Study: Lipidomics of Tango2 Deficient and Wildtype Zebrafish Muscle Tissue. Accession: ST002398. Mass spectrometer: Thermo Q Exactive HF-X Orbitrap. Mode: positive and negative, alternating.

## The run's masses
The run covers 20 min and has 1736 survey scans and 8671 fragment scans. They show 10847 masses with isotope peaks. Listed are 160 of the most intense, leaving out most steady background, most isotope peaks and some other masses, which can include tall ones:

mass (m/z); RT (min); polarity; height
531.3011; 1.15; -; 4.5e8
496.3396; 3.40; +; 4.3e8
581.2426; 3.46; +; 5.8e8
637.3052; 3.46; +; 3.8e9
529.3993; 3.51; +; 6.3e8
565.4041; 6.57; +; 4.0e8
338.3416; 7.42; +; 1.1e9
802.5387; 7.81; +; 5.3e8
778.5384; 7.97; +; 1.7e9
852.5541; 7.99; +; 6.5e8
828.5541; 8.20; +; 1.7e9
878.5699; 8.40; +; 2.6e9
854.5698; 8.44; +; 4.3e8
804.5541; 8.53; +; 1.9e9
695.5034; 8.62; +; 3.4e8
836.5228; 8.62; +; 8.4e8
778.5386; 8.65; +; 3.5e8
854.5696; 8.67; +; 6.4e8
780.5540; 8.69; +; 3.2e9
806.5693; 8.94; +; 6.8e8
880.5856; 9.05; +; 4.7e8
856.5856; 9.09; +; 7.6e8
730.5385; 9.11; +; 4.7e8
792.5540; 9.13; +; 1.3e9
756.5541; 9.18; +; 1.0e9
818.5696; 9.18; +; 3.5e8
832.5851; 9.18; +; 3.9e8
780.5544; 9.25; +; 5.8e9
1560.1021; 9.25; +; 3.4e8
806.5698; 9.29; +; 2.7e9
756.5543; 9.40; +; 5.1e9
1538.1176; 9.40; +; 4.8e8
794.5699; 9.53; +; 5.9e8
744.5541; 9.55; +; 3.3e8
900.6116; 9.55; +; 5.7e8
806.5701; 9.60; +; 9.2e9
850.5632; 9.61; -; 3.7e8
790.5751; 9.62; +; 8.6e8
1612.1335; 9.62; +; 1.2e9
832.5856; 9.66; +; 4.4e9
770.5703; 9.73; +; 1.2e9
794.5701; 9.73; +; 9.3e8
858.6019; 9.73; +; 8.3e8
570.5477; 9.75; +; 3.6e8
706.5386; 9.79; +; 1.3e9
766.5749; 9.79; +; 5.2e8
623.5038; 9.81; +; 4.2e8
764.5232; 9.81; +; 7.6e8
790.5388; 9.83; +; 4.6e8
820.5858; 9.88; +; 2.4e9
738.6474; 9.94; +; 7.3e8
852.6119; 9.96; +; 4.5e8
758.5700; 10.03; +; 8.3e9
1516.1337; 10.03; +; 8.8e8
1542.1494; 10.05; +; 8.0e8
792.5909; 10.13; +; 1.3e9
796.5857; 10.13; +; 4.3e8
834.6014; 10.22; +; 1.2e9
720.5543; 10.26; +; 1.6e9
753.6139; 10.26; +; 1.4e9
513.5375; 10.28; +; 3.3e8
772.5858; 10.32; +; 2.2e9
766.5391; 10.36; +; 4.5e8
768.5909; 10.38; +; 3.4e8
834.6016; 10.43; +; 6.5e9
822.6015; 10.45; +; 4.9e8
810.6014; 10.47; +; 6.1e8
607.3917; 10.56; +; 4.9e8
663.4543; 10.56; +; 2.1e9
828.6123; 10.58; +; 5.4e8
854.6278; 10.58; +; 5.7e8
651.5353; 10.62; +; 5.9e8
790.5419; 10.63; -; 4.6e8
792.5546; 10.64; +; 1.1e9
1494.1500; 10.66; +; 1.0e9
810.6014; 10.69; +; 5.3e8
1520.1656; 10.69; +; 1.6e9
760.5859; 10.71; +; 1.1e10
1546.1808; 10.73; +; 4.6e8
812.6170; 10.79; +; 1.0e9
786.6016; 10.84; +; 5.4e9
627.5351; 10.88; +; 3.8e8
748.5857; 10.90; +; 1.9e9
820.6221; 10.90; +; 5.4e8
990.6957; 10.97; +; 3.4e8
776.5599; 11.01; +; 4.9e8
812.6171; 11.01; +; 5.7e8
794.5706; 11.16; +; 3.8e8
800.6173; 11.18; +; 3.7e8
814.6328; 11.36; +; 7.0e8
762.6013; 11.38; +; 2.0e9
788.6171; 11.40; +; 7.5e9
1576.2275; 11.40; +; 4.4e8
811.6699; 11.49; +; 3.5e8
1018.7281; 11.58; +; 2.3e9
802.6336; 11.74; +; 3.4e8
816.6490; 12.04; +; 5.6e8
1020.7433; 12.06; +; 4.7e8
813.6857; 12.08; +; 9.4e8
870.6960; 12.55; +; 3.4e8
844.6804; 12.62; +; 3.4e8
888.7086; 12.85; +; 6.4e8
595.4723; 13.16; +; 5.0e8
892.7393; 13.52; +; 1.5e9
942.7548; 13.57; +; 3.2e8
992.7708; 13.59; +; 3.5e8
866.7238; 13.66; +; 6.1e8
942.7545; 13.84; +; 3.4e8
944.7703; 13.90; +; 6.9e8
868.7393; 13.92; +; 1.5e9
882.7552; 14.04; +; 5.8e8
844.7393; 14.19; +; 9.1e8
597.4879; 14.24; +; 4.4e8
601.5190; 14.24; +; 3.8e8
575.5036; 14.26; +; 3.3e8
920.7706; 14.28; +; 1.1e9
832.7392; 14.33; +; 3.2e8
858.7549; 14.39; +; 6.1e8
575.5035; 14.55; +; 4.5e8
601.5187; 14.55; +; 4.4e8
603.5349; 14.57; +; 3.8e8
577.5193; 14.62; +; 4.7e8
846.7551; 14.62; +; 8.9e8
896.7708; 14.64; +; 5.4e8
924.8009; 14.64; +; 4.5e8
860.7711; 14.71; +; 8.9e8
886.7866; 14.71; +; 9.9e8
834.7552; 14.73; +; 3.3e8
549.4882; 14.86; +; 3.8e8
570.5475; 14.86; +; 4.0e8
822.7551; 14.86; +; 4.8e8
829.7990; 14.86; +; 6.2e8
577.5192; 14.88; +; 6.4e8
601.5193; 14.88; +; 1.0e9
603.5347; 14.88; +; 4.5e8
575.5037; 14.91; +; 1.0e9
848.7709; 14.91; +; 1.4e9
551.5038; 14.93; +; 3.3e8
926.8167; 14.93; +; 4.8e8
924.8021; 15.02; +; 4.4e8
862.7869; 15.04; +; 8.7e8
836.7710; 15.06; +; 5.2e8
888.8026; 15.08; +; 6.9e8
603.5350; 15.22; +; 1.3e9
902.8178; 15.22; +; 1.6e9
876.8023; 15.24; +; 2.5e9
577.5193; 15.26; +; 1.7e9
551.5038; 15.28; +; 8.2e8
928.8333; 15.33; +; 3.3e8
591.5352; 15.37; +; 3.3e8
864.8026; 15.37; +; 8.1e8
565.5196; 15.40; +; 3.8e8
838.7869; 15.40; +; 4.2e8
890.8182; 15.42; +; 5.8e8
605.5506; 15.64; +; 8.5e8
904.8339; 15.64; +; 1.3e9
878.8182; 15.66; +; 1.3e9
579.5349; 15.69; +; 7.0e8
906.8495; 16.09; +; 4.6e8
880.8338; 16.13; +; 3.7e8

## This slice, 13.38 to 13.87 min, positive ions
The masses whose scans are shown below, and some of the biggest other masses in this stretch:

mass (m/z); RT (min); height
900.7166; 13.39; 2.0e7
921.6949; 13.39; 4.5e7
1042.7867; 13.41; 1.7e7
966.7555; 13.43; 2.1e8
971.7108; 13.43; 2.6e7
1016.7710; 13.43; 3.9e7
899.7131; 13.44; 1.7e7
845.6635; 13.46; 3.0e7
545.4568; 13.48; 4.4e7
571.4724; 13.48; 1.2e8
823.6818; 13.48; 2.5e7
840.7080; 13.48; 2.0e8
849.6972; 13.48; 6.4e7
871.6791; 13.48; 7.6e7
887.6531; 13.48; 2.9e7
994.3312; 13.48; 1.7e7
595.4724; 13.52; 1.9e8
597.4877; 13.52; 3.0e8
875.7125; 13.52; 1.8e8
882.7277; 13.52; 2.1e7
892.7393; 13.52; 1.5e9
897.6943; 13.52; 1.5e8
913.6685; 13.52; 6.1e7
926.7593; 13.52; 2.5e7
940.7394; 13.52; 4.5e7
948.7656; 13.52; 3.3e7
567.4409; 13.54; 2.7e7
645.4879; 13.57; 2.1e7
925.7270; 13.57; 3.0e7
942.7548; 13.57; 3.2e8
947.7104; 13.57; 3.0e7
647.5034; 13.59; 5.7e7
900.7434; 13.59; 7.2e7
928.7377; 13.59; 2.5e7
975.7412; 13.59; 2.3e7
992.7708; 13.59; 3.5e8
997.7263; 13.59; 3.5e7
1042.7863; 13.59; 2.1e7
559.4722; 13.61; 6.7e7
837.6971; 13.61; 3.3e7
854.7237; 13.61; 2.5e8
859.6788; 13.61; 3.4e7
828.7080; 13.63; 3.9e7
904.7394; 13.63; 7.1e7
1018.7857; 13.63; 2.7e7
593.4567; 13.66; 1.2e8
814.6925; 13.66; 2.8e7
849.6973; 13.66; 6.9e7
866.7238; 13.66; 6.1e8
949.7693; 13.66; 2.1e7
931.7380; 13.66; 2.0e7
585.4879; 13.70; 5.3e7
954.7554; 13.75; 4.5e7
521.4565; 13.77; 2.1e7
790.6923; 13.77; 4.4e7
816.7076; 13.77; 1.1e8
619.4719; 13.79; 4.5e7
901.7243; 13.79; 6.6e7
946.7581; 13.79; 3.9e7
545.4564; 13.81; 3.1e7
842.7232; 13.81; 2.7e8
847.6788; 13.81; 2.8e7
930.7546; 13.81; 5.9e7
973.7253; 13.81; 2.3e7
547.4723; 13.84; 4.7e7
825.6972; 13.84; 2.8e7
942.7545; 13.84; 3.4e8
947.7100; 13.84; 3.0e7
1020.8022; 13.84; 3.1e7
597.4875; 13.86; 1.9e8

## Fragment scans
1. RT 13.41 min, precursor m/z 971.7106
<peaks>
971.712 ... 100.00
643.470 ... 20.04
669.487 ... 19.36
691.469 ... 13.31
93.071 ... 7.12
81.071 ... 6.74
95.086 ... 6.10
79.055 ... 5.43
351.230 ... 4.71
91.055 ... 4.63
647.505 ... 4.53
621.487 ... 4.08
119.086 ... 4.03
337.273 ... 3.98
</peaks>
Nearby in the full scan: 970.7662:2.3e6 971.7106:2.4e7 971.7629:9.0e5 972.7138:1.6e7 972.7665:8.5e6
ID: Best ion formula, uncertain: C63H96NaO6+.
Annotated peaks:
  79.055: C6H7+
  81.071: C6H9+
  91.055: C7H7+
  93.071: C7H9+
  95.086: C7H11+
  119.086: C9H11+
  337.273: C19H38NaO3+
  351.230: C22H32NaO2+
  621.487: C39H66NaO4+
  643.470: C41H64NaO4+
  691.469: C45H64NaO4+
  971.712: C63H96NaO6+ (precursor)

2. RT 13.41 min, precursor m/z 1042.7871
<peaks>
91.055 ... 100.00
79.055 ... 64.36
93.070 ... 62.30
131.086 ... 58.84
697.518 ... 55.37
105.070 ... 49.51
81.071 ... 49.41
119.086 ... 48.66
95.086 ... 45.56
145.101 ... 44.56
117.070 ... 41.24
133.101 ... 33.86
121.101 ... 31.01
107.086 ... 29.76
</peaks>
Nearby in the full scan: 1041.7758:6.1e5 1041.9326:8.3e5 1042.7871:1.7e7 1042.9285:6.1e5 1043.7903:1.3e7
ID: Ion C69H104NO6+, likely [M+NH4]+ of C69H100O6; structure open. Confidence 0.86.
Annotated peaks:
  79.055: C6H7+
  81.071: C6H9+
  91.055: C7H7+
  93.070: C7H9+
  95.086: C7H11+
  105.070: C8H9+
  107.086: C8H11+
  117.070: C9H9+
  119.086: C9H11+
  121.101: C9H13+
  131.086: C10H11+
  133.101: C10H13+
  145.101: C11H13+

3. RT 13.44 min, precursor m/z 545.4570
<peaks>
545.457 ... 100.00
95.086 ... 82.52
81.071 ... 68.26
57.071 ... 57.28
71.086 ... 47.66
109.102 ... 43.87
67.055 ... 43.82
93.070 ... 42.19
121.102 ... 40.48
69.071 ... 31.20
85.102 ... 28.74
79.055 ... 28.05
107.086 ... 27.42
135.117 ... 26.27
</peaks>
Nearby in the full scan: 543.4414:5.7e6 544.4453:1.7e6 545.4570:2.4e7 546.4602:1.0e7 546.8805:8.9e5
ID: Best ion formula, uncertain: C35H61O4+. Confidence 0.70.
Annotated peaks:
  57.071: C4H9+
  67.055: C5H7+
  69.071: C5H9+
  71.086: C5H11+
  79.055: C6H7+
  81.071: C6H9+
  85.102: C6H13+
  93.070: C7H9+
  95.086: C7H11+
  107.086: C8H11+
  109.102: C8H13+
  121.102: C9H13+
  135.117: C10H15+
  545.457: C35H61O4+ (precursor)

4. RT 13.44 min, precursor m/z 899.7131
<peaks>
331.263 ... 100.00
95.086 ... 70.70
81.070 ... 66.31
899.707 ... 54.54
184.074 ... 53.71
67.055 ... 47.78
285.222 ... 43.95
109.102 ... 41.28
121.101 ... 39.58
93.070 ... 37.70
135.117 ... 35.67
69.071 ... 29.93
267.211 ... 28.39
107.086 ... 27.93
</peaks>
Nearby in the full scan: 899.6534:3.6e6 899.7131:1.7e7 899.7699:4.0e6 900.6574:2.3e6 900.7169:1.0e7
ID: Fragments with one fitting formula: 135.117 C10H15+, 121.101 C9H13+, 109.102 C8H13+, 107.086 C8H11+, 95.086 C7H11+, 93.070 C7H9+, 81.070 C6H9+, 69.071 C5H9+, 67.055 C5H7+.

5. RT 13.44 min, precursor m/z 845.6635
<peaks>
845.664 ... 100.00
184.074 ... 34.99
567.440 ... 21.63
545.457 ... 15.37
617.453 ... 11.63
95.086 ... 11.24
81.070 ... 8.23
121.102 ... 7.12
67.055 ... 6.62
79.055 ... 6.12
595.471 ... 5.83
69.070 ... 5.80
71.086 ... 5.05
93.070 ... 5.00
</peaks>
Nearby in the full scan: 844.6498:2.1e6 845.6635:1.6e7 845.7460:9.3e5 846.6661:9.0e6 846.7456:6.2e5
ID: Fragments with one fitting formula: 121.102 C9H13+, 95.086 C7H11+, 93.070 C7H9+, 81.070 C6H9+, 79.055 C6H7+, 71.086 C5H11+, 69.070 C5H9+, 67.055 C5H7+.

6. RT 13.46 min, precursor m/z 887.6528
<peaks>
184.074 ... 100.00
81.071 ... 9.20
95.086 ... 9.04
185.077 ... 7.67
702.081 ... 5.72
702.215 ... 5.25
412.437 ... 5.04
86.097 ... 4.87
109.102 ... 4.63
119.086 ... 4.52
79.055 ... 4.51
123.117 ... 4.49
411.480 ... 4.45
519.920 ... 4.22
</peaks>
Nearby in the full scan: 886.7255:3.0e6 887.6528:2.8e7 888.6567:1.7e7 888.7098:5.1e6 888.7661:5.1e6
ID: Fragments with one fitting formula: 95.086 C7H11+, 81.071 C6H9+.

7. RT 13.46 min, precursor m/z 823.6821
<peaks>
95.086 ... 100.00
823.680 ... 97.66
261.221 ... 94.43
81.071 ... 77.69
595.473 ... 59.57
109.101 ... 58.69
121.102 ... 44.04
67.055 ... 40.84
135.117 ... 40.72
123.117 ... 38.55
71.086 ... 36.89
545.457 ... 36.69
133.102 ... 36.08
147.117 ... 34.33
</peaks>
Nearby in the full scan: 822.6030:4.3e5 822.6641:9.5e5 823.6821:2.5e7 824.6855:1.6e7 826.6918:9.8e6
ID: Ion C53H91O6+, likely [M+H]+ of C53H90O6; structure open. Confidence 0.88. Class: Glycerolipids.
Annotated peaks:
  67.055: C5H7+
  71.086: C5H11+
  81.071: C6H9+
  95.086: C7H11+
  109.101: C8H13+
  121.102: C9H13+
  123.117: C9H15+
  133.102: C10H13+
  135.117: C10H15+
  147.117: C11H15+
  261.221: C18H29O+
  545.457: C35H61O4+
  595.473: C39H63O4+
  823.680: C53H91O6+ (precursor)

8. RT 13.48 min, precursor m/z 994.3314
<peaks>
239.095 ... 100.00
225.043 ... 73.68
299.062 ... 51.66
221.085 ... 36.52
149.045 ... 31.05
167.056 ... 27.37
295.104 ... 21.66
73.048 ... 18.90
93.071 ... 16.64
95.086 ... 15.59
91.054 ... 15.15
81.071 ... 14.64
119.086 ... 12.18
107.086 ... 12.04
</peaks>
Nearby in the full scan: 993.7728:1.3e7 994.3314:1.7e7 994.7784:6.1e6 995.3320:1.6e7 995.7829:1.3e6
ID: Fragments with one fitting formula: 149.045 C5H9O5+, 119.086 C9H11+, 107.086 C8H11+, 95.086 C7H11+, 93.071 C7H9+, 91.054 C7H7+, 81.071 C6H9+. The spectrum may be mixed.

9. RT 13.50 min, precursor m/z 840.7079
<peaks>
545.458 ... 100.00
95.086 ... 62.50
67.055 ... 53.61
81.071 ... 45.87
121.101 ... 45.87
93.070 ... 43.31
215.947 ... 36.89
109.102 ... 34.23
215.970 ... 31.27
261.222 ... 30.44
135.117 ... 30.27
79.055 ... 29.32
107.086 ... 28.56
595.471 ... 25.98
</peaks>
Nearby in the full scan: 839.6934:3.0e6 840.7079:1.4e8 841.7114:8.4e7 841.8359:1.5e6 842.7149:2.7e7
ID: Elutes with scan 7, and the two masses fit one molecule, C53H90O6, as [M+H]+ there and [M+NH4]+ here. Level 3: TG 50:6 | C53H90O6 | [M+NH4]+. Only the total of carbons and double bonds is known.
Annotated peaks:
  67.055: C5H7+
  79.055: C6H7+
  81.071: C6H9+
  93.070: C7H9+
  95.086: C7H11+
  107.086: C8H11+
  109.102: C8H13+
  121.101: C9H13+
  135.117: C10H15+
  261.222: C18H29O+
  545.458: C35H61O4+

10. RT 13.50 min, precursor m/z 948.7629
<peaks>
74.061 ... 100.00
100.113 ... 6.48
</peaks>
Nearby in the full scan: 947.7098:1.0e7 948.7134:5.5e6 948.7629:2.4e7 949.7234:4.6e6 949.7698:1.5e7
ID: Fragments with one fitting formula: 100.113 C6H14N+, 74.061 C3H8NO+.

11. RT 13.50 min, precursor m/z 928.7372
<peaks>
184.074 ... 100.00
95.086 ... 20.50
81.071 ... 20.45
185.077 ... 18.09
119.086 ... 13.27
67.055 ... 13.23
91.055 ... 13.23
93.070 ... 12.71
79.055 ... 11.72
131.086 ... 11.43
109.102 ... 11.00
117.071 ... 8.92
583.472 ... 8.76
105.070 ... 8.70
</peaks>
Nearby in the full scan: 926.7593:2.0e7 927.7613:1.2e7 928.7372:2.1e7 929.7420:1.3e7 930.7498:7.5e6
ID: Fragments with one fitting formula: 131.086 C10H11+, 119.086 C9H11+, 117.071 C9H9+, 109.102 C8H13+, 105.070 C8H9+, 95.086 C7H11+, 93.070 C7H9+, 91.055 C7H7+, 81.071 C6H9+, 79.055 C6H7+, 67.055 C5H7+.

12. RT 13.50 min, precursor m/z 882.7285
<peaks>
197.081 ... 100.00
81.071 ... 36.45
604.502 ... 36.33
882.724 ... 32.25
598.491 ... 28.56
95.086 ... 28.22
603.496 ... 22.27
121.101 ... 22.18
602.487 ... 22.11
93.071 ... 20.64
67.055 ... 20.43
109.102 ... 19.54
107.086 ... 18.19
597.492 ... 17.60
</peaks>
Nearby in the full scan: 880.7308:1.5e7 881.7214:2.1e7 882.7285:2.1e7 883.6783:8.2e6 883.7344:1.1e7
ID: Fragments with one fitting formula: 121.101 C9H13+, 109.102 C8H13+, 107.086 C8H11+, 95.086 C7H11+, 93.071 C7H9+, 81.071 C6H9+, 67.055 C5H7+.

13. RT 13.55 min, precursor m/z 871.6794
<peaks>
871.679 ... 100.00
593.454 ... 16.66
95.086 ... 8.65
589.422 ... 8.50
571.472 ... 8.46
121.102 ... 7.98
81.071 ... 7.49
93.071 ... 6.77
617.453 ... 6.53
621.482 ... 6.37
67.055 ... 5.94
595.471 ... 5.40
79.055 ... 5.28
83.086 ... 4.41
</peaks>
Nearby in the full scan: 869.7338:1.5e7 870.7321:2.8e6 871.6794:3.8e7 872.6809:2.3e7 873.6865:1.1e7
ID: Best ion formula, uncertain: C55H92NaO6+.
Annotated peaks:
  67.055: C5H7+
  79.055: C6H7+
  81.071: C6H9+
  83.086: C6H11+
  93.071: C7H9+
  95.086: C7H11+
  121.102: C9H13+
  571.472: C35H64NaO4+
  593.454: C37H62NaO4+
  595.471: C37H64NaO4+
  871.679: C55H92NaO6+ (precursor)

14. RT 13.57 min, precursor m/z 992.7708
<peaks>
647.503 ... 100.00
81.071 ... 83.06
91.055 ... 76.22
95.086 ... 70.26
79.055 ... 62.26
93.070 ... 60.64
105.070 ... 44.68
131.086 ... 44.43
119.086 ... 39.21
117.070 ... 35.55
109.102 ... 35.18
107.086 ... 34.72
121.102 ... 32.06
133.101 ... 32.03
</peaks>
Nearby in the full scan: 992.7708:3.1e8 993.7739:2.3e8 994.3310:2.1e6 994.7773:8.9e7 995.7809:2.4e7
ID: Level 3: TG 62:14 | C65H98O6 | [M+NH4]+.
Annotated peaks:
  79.055: C6H7+
  81.071: C6H9+
  91.055: C7H7+
  93.070: C7H9+
  95.086: C7H11+
  105.070: C8H9+
  107.086: C8H11+
  109.102: C8H13+
  117.070: C9H9+
  119.086: C9H11+
  121.102: C9H13+
  131.086: C10H11+
  133.101: C10H13+
  647.503: C43H67O4+

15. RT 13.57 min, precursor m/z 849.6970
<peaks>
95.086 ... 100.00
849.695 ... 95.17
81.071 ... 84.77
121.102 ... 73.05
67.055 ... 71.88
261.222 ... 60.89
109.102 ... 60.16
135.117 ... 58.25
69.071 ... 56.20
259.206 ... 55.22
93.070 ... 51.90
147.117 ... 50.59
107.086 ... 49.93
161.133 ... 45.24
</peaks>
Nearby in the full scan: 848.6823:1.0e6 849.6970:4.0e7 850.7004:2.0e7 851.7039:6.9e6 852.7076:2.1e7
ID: Elutes with scan 13, and the two masses fit one molecule, C55H92O6, as [M+Na]+ there and [M+H]+ here. Without that clue: Fragments with one fitting formula: 161.133 C12H17+, 147.117 C11H15+, 135.117 C10H15+, 121.102 C9H13+, 109.102 C8H13+, 107.086 C8H11+, 95.086 C7H11+, 93.070 C7H9+, 81.071 C6H9+, 69.071 C5H9+, 67.055 C5H7+.

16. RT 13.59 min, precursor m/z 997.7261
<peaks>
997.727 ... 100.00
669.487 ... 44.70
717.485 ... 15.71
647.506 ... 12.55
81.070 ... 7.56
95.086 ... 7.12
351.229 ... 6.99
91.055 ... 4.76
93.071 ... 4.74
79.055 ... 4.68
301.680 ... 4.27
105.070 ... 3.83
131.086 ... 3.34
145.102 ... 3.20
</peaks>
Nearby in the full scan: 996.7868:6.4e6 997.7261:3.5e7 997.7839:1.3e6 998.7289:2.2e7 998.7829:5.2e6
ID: Appears at about the same time as scan 14, and the two masses fit one molecule, C65H98O6, as [M+NH4]+ there and [M+Na]+ here. The ion is then C65H98NaO6+.
Annotated peaks:
  79.055: C6H7+
  81.070: C6H9+
  91.055: C7H7+
  93.071: C7H9+
  95.086: C7H11+
  105.070: C8H9+
  131.086: C10H11+
  145.102: C11H13+
  351.229: C22H32NaO2+
  669.487: C43H66NaO4+
  717.485: C47H66NaO4+
  997.727: C65H98NaO6+ (precursor)

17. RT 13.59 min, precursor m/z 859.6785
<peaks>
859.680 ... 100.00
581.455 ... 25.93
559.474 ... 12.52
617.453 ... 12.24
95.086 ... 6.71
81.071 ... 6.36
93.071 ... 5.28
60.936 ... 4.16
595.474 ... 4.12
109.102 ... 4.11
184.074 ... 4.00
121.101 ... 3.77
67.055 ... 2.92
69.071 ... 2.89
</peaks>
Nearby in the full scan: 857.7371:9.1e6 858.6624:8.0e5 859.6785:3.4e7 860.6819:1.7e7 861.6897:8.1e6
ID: Best ion formula, uncertain: C54H92NaO6+.
Annotated peaks:
  67.055: C5H7+
  69.071: C5H9+
  81.071: C6H9+
  93.071: C7H9+
  95.086: C7H11+
  109.102: C8H13+
  121.101: C9H13+
  581.455: C36H62NaO4+
  859.680: C54H92NaO6+ (precursor)

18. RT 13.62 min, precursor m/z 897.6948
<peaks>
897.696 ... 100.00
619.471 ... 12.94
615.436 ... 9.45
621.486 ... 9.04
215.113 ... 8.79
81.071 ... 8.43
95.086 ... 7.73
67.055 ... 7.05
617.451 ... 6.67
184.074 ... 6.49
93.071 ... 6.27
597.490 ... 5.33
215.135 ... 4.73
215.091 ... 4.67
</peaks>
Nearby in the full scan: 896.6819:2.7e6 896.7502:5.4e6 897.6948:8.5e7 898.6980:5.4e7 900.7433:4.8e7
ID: Fragments with one fitting formula: 95.086 C7H11+, 93.071 C7H9+, 81.071 C6H9+, 67.055 C5H7+.

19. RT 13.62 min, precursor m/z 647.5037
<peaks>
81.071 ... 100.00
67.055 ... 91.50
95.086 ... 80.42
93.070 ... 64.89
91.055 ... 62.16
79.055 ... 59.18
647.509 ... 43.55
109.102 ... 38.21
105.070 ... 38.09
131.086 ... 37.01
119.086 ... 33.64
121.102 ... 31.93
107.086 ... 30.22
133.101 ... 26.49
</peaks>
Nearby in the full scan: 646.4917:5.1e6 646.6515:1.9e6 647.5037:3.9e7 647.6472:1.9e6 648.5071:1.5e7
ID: Comes out with scan 14, which has this ion among its fragments, so it may be a piece formed before the scan. Without that clue: Ion C43H67O4+, likely [M+H-H2O]+ of C43H68O5; structure open. Confidence 0.88.
Annotated peaks:
  67.055: C5H7+
  79.055: C6H7+
  81.071: C6H9+
  91.055: C7H7+
  93.070: C7H9+
  95.086: C7H11+
  105.070: C8H9+
  107.086: C8H11+
  109.102: C8H13+
  119.086: C9H11+
  121.102: C9H13+
  131.086: C10H11+
  133.101: C10H13+
  647.509: C43H67O4+ (precursor)

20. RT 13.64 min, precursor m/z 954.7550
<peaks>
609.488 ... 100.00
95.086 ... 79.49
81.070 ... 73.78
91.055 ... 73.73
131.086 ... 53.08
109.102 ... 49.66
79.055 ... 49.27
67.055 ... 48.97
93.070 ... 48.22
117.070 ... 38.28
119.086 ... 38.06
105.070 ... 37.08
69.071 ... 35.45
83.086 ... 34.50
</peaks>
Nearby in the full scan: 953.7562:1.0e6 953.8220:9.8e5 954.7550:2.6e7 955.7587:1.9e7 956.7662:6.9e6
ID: [M+NH4]+ of TG 59:12, C62H96O6 (rule-based lipid annotation).
Annotated peaks:
  67.055: C5H7+
  69.071: C5H9+
  79.055: C6H7+
  81.070: C6H9+
  83.086: C6H11+
  91.055: C7H7+
  93.070: C7H9+
  95.086: C7H11+
  105.070: C8H9+
  109.102: C8H13+
  117.070: C9H9+
  119.086: C9H11+
  131.086: C10H11+
  609.488: C40H65O4+

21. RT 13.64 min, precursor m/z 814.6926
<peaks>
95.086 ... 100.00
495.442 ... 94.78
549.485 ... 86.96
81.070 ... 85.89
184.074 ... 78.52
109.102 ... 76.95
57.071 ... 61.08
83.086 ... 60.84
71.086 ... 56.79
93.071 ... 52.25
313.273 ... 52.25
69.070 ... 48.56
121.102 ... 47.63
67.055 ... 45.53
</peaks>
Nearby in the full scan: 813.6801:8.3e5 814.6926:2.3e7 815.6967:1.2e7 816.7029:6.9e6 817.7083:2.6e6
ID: Fragments with one fitting formula: 121.102 C9H13+, 109.102 C8H13+, 95.086 C7H11+, 93.071 C7H9+, 83.086 C6H11+, 81.070 C6H9+, 71.086 C5H11+, 69.070 C5H9+, 67.055 C5H7+, 57.071 C4H9+.

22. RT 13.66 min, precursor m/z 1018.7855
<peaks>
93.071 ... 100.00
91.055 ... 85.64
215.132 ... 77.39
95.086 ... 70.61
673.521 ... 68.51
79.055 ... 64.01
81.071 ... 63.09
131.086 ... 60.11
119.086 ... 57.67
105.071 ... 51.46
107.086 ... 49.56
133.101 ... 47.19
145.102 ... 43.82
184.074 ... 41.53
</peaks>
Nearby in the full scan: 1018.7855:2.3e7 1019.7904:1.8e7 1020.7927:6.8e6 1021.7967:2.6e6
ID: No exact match. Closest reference: TG 62:14 ([M+NH4]+ 992.7702), shifted by +26.0157 (+C2H2). So [M+NH4]+ of C67H100O6. Most simply C2H2 more (two carbons and a double bond), position undetermined. The formula is firmer than the structure.
Annotated peaks:
  91.055: C7H7+
  93.071: C7H9+
  95.086: C7H11+
  105.071: C8H9+
  107.086: C8H11+
  119.086: C9H11+
  131.086: C10H11+
  133.101: C10H13+
  145.102: C11H13+
  673.521: C45H69O4+

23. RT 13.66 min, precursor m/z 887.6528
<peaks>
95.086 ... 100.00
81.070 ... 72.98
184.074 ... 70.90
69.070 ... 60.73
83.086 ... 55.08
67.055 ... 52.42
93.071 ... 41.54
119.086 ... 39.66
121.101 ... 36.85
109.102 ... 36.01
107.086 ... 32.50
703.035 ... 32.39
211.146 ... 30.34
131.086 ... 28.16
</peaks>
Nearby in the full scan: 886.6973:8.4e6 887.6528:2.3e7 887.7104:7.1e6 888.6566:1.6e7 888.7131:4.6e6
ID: Comes out with scan 13, and together they fit one molecule, C55H92O6, as [M+Na]+ there and [M+K]+ here. Without that clue: Fragments with one fitting formula: 131.086 C10H11+, 121.101 C9H13+, 119.086 C9H11+, 109.102 C8H13+, 107.086 C8H11+, 95.086 C7H11+, 93.071 C7H9+, 83.086 C6H11+, 81.070 C6H9+, 69.070 C5H9+, 67.055 C5H7+.

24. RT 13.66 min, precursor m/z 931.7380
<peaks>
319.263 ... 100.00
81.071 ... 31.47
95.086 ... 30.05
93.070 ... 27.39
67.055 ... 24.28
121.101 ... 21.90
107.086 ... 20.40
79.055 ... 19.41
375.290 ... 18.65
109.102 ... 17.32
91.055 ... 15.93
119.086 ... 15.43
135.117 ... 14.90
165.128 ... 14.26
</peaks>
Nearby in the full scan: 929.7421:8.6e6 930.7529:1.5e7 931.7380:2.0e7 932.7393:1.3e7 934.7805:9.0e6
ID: Fragments with one fitting formula: 135.117 C10H15+, 121.101 C9H13+, 119.086 C9H11+, 109.102 C8H13+, 107.086 C8H11+, 95.086 C7H11+, 93.070 C7H9+, 91.055 C7H7+, 81.071 C6H9+, 79.055 C6H7+, 67.055 C5H7+.

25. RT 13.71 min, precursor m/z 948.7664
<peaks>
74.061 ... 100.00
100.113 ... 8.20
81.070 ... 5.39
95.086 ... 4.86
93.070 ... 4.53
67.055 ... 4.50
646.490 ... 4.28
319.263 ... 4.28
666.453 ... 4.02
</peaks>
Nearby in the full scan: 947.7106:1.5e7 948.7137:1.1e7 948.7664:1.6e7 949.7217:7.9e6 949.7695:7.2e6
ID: Fragments with one fitting formula: 100.113 C6H14N+, 81.070 C6H9+, 74.061 C3H8NO+.

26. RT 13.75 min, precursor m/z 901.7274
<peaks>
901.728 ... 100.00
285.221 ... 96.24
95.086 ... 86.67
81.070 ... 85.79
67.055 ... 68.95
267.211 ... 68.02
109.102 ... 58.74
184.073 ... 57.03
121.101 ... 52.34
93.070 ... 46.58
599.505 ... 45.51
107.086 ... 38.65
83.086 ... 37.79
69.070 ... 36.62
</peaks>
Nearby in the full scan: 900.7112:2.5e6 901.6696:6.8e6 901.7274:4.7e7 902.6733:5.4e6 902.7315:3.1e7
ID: Fragments with one fitting formula: 121.101 C9H13+, 109.102 C8H13+, 107.086 C8H11+, 95.086 C7H11+, 93.070 C7H9+, 83.086 C6H11+, 81.070 C6H9+, 69.070 C5H9+, 67.055 C5H7+.

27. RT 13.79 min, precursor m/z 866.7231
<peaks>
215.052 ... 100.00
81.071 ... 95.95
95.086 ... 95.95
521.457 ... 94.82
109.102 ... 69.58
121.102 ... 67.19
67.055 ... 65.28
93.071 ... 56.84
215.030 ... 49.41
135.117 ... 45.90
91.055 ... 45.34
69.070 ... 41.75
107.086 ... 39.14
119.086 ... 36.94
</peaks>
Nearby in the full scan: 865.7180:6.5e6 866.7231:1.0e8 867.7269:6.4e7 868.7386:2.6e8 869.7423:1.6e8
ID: Ion formula C55H96NO6+; adduct and structure open. Confidence 1.00. Class: Glycerolipids.
Annotated peaks:
  67.055: C5H7+
  69.070: C5H9+
  81.071: C6H9+
  91.055: C7H7+
  93.071: C7H9+
  95.086: C7H11+
  107.086: C8H11+
  109.102: C8H13+
  119.086: C9H11+
  121.102: C9H13+
  135.117: C10H15+
  521.457: C33H61O4+

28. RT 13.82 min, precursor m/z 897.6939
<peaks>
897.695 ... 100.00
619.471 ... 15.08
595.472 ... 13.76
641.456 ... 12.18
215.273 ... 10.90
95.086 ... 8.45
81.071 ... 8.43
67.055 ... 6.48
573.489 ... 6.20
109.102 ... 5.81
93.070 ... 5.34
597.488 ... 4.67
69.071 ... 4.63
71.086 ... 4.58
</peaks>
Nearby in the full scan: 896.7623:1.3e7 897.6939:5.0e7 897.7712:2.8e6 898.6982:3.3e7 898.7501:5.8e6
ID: Best ion formula, uncertain: C57H94NaO6+.
Annotated peaks:
  67.055: C5H7+
  69.071: C5H9+
  71.086: C5H11+
  81.071: C6H9+
  93.070: C7H9+
  95.086: C7H11+
  109.102: C8H13+
  619.471: C39H64NaO4+
  641.456: C41H62NaO4+
  897.695: C57H94NaO6+ (precursor)

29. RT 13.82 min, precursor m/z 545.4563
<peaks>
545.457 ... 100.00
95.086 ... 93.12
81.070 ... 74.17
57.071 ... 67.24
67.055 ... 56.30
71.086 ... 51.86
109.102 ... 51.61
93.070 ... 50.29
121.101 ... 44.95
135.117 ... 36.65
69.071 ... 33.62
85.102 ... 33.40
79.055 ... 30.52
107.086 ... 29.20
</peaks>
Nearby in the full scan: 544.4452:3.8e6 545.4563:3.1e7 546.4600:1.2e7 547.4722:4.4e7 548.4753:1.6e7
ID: Best ion formula, uncertain: C35H61O4+. Confidence 0.70.
Annotated peaks:
  57.071: C4H9+
  67.055: C5H7+
  69.071: C5H9+
  71.086: C5H11+
  79.055: C6H7+
  81.070: C6H9+
  85.102: C6H13+
  93.070: C7H9+
  95.086: C7H11+
  107.086: C8H11+
  109.102: C8H13+
  121.101: C9H13+
  135.117: C10H15+
  545.457: C35H61O4+ (precursor)

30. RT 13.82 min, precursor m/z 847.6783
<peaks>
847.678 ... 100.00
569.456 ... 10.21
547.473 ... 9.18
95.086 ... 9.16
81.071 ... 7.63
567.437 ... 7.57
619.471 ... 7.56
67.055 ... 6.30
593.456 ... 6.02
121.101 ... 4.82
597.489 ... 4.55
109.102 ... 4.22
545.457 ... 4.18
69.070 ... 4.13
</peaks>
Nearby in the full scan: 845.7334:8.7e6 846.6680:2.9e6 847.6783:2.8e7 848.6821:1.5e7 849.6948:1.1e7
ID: Ion C53H92NaO6+, likely [M+Na]+ of C53H92O6; structure open. Confidence 0.92. Class: Glycerolipids.
Annotated peaks:
  67.055: C5H7+
  69.070: C5H9+
  81.071: C6H9+
  95.086: C7H11+
  109.102: C8H13+
  121.101: C9H13+
  569.456: C35H62NaO4+
  619.471: C39H64NaO4+
  847.678: C53H92NaO6+ (precursor)

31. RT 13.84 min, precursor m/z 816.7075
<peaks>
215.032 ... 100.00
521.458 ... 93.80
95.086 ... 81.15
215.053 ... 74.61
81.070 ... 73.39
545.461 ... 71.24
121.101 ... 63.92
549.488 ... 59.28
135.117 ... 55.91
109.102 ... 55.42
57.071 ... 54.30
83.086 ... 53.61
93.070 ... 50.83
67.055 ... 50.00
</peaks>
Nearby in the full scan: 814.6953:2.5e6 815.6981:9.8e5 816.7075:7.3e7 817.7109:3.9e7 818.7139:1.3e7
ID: Ion formula C51H94NO6+; adduct and structure open. Confidence 0.91. Class: Glycerolipids.
Annotated peaks:
  57.071: C4H9+
  67.055: C5H7+
  81.070: C6H9+
  83.086: C6H11+
  93.070: C7H9+
  95.086: C7H11+
  109.102: C8H13+
  121.101: C9H13+
  135.117: C10H15+
  521.458: C33H61O4+
  549.488: C35H65O4+

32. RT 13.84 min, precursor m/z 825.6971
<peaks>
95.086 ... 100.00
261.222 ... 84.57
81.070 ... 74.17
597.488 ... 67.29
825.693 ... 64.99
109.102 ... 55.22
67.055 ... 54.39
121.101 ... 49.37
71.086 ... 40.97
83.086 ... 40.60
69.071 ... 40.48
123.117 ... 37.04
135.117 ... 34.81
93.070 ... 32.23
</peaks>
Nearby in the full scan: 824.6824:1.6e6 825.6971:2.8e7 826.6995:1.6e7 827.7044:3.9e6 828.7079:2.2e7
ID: Appears at about the same time as scan 30, and the two masses fit one molecule, C53H92O6, as [M+Na]+ there and [M+H]+ here. Without that clue: Fragments with one fitting formula: 135.117 C10H15+, 123.117 C9H15+, 121.101 C9H13+, 109.102 C8H13+, 95.086 C7H11+, 93.070 C7H9+, 83.086 C6H11+, 81.070 C6H9+, 71.086 C5H11+, 69.071 C5H9+, 67.055 C5H7+.

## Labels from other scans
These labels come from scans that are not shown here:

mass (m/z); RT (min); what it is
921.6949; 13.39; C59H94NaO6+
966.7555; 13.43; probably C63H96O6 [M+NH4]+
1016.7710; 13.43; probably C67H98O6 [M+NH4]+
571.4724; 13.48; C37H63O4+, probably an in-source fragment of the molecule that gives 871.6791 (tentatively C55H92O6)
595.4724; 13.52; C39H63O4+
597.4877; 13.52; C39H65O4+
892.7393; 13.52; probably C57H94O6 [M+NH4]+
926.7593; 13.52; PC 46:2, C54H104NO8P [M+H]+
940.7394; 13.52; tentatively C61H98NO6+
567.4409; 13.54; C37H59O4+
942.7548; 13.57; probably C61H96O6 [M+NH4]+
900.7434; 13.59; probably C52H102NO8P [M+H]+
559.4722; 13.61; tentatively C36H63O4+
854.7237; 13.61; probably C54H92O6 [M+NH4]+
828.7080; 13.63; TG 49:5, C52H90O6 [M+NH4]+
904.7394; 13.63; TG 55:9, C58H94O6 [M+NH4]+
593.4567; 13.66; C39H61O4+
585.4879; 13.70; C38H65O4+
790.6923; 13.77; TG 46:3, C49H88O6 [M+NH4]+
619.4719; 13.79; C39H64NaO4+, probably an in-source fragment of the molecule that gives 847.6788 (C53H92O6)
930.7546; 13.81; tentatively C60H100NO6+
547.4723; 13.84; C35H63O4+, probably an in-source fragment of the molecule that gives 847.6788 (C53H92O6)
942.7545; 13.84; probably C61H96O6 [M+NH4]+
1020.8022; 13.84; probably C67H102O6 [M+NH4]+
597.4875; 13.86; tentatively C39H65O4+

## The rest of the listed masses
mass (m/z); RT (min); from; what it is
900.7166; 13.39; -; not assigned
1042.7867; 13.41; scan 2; probably C69H100O6 [M+NH4]+
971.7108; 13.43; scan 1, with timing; probably [M+Na]+ of the molecule that gives 966.7555 (C63H96O6)
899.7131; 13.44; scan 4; not assigned
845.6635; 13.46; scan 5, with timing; probably [M+Na]+ of the molecule that gives 840.7080 (TG 50:6)
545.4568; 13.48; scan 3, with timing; C35H61O4+, probably an in-source fragment of the molecule that gives 840.7080 (TG 50:6)
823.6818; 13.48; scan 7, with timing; probably [M+H]+ of the molecule that gives 840.7080 (TG 50:6)
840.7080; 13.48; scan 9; TG 50:6, C53H90O6 [M+NH4]+
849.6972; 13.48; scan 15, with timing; probably [M+H]+ of the molecule that gives 871.6791 (tentatively C55H92O6)
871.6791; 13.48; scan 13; tentatively C55H92NaO6+, which with 849.6972, 887.6531 and 571.4724 fits [M+Na]+ of C55H92O6
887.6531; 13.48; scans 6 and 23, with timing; probably [M+K]+ of the molecule that gives 871.6791 (tentatively C55H92O6)
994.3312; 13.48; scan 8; not assigned
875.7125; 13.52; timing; probably [M+H]+ of the molecule that gives 892.7393 (C57H94O6)
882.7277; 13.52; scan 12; not assigned
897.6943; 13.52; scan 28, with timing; probably [M+Na]+ of the molecule that gives 892.7393 (C57H94O6)
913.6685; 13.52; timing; probably [M+K]+ of the molecule that gives 892.7393 (C57H94O6)
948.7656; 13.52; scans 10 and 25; not assigned
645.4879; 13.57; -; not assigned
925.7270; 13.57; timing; probably [M+H]+ of the molecule that gives 942.7548 (C61H96O6)
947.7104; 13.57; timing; probably [M+Na]+ of the molecule that gives 942.7548 (C61H96O6)
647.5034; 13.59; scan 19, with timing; C43H67O4+, probably an in-source fragment of the molecule that gives 992.7708 (TG 62:14)
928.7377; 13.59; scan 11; not assigned
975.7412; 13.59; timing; probably [M+H]+ of the molecule that gives 992.7708 (TG 62:14)
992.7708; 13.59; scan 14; TG 62:14, C65H98O6 [M+NH4]+
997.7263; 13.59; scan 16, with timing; probably [M+Na]+ of the molecule that gives 992.7708 (TG 62:14)
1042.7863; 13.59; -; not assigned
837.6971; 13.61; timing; probably [M+H]+ of the molecule that gives 854.7237 (C54H92O6)
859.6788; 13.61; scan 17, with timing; probably [M+Na]+ of the molecule that gives 854.7237 (C54H92O6)
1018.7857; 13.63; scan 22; probably C67H100O6 [M+NH4]+
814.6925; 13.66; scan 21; not assigned
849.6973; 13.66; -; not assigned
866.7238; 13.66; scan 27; C55H96NO6+
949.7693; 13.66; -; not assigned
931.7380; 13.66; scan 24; not assigned
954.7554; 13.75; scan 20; TG 59:12, C62H96O6 [M+NH4]+
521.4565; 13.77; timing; probably an in-source fragment of the molecule that gives 816.7076 (C51H94NO6+)
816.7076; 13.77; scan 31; C51H94NO6+
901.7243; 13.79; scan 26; not assigned
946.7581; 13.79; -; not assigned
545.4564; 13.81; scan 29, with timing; C35H61O4+, probably an in-source fragment of the molecule that gives 847.6788 (C53H92O6)
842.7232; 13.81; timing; probably [M+NH4]+ of the molecule that gives 847.6788 (C53H92O6)
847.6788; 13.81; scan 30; probably C53H92O6 [M+Na]+
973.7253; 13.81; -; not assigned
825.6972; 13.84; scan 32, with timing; probably [M+H]+ of the molecule that gives 847.6788 (C53H92O6)
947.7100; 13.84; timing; probably [M+Na]+ of the molecule that gives 942.7545 (C61H96O6)

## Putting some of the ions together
- At 13.43 min, 2 masses probably come from one molecule, C63H96O6: 966.7555 [M+NH4]+ and 971.7108 [M+Na]+.
- At 13.48 min, 4 masses probably come from one molecule, TG 50:6 (C53H90O6): 840.7080 [M+NH4]+, 823.6818 [M+H]+, 845.6635 [M+Na]+ and 545.4568 fragment.
- At 13.48 min, 4 masses probably come from one molecule, C55H92O6: 871.6791 [M+Na]+, 849.6972 [M+H]+, 887.6531 [M+K]+ and 571.4724 fragment.
- At 13.52 min, 4 masses probably come from one molecule, C57H94O6: 892.7393 [M+NH4]+, 875.7125 [M+H]+, 897.6943 [M+Na]+ and 913.6685 [M+K]+.
- At 13.57 min, 3 masses probably come from one molecule, C61H96O6: 942.7548 [M+NH4]+, 925.7270 [M+H]+ and 947.7104 [M+Na]+.
- At 13.59 min, 4 masses probably come from one molecule, TG 62:14 (C65H98O6): 992.7708 [M+NH4]+, 975.7412 [M+H]+, 997.7263 [M+Na]+ and 647.5034 fragment.
- At 13.61 min, 3 masses probably come from one molecule, C54H92O6: 854.7237 [M+NH4]+, 837.6971 [M+H]+ and 859.6788 [M+Na]+.
- At 13.81 min, 6 masses probably come from one molecule, C53H92O6: 847.6788 [M+Na]+, 825.6972 [M+H]+, 842.7232 [M+NH4]+, 545.4564 fragment, 547.4723 fragment and 619.4719 fragment.
- At 13.84 min, 2 masses probably come from one molecule, C61H96O6: 942.7545 [M+NH4]+ and 947.7100 [M+Na]+.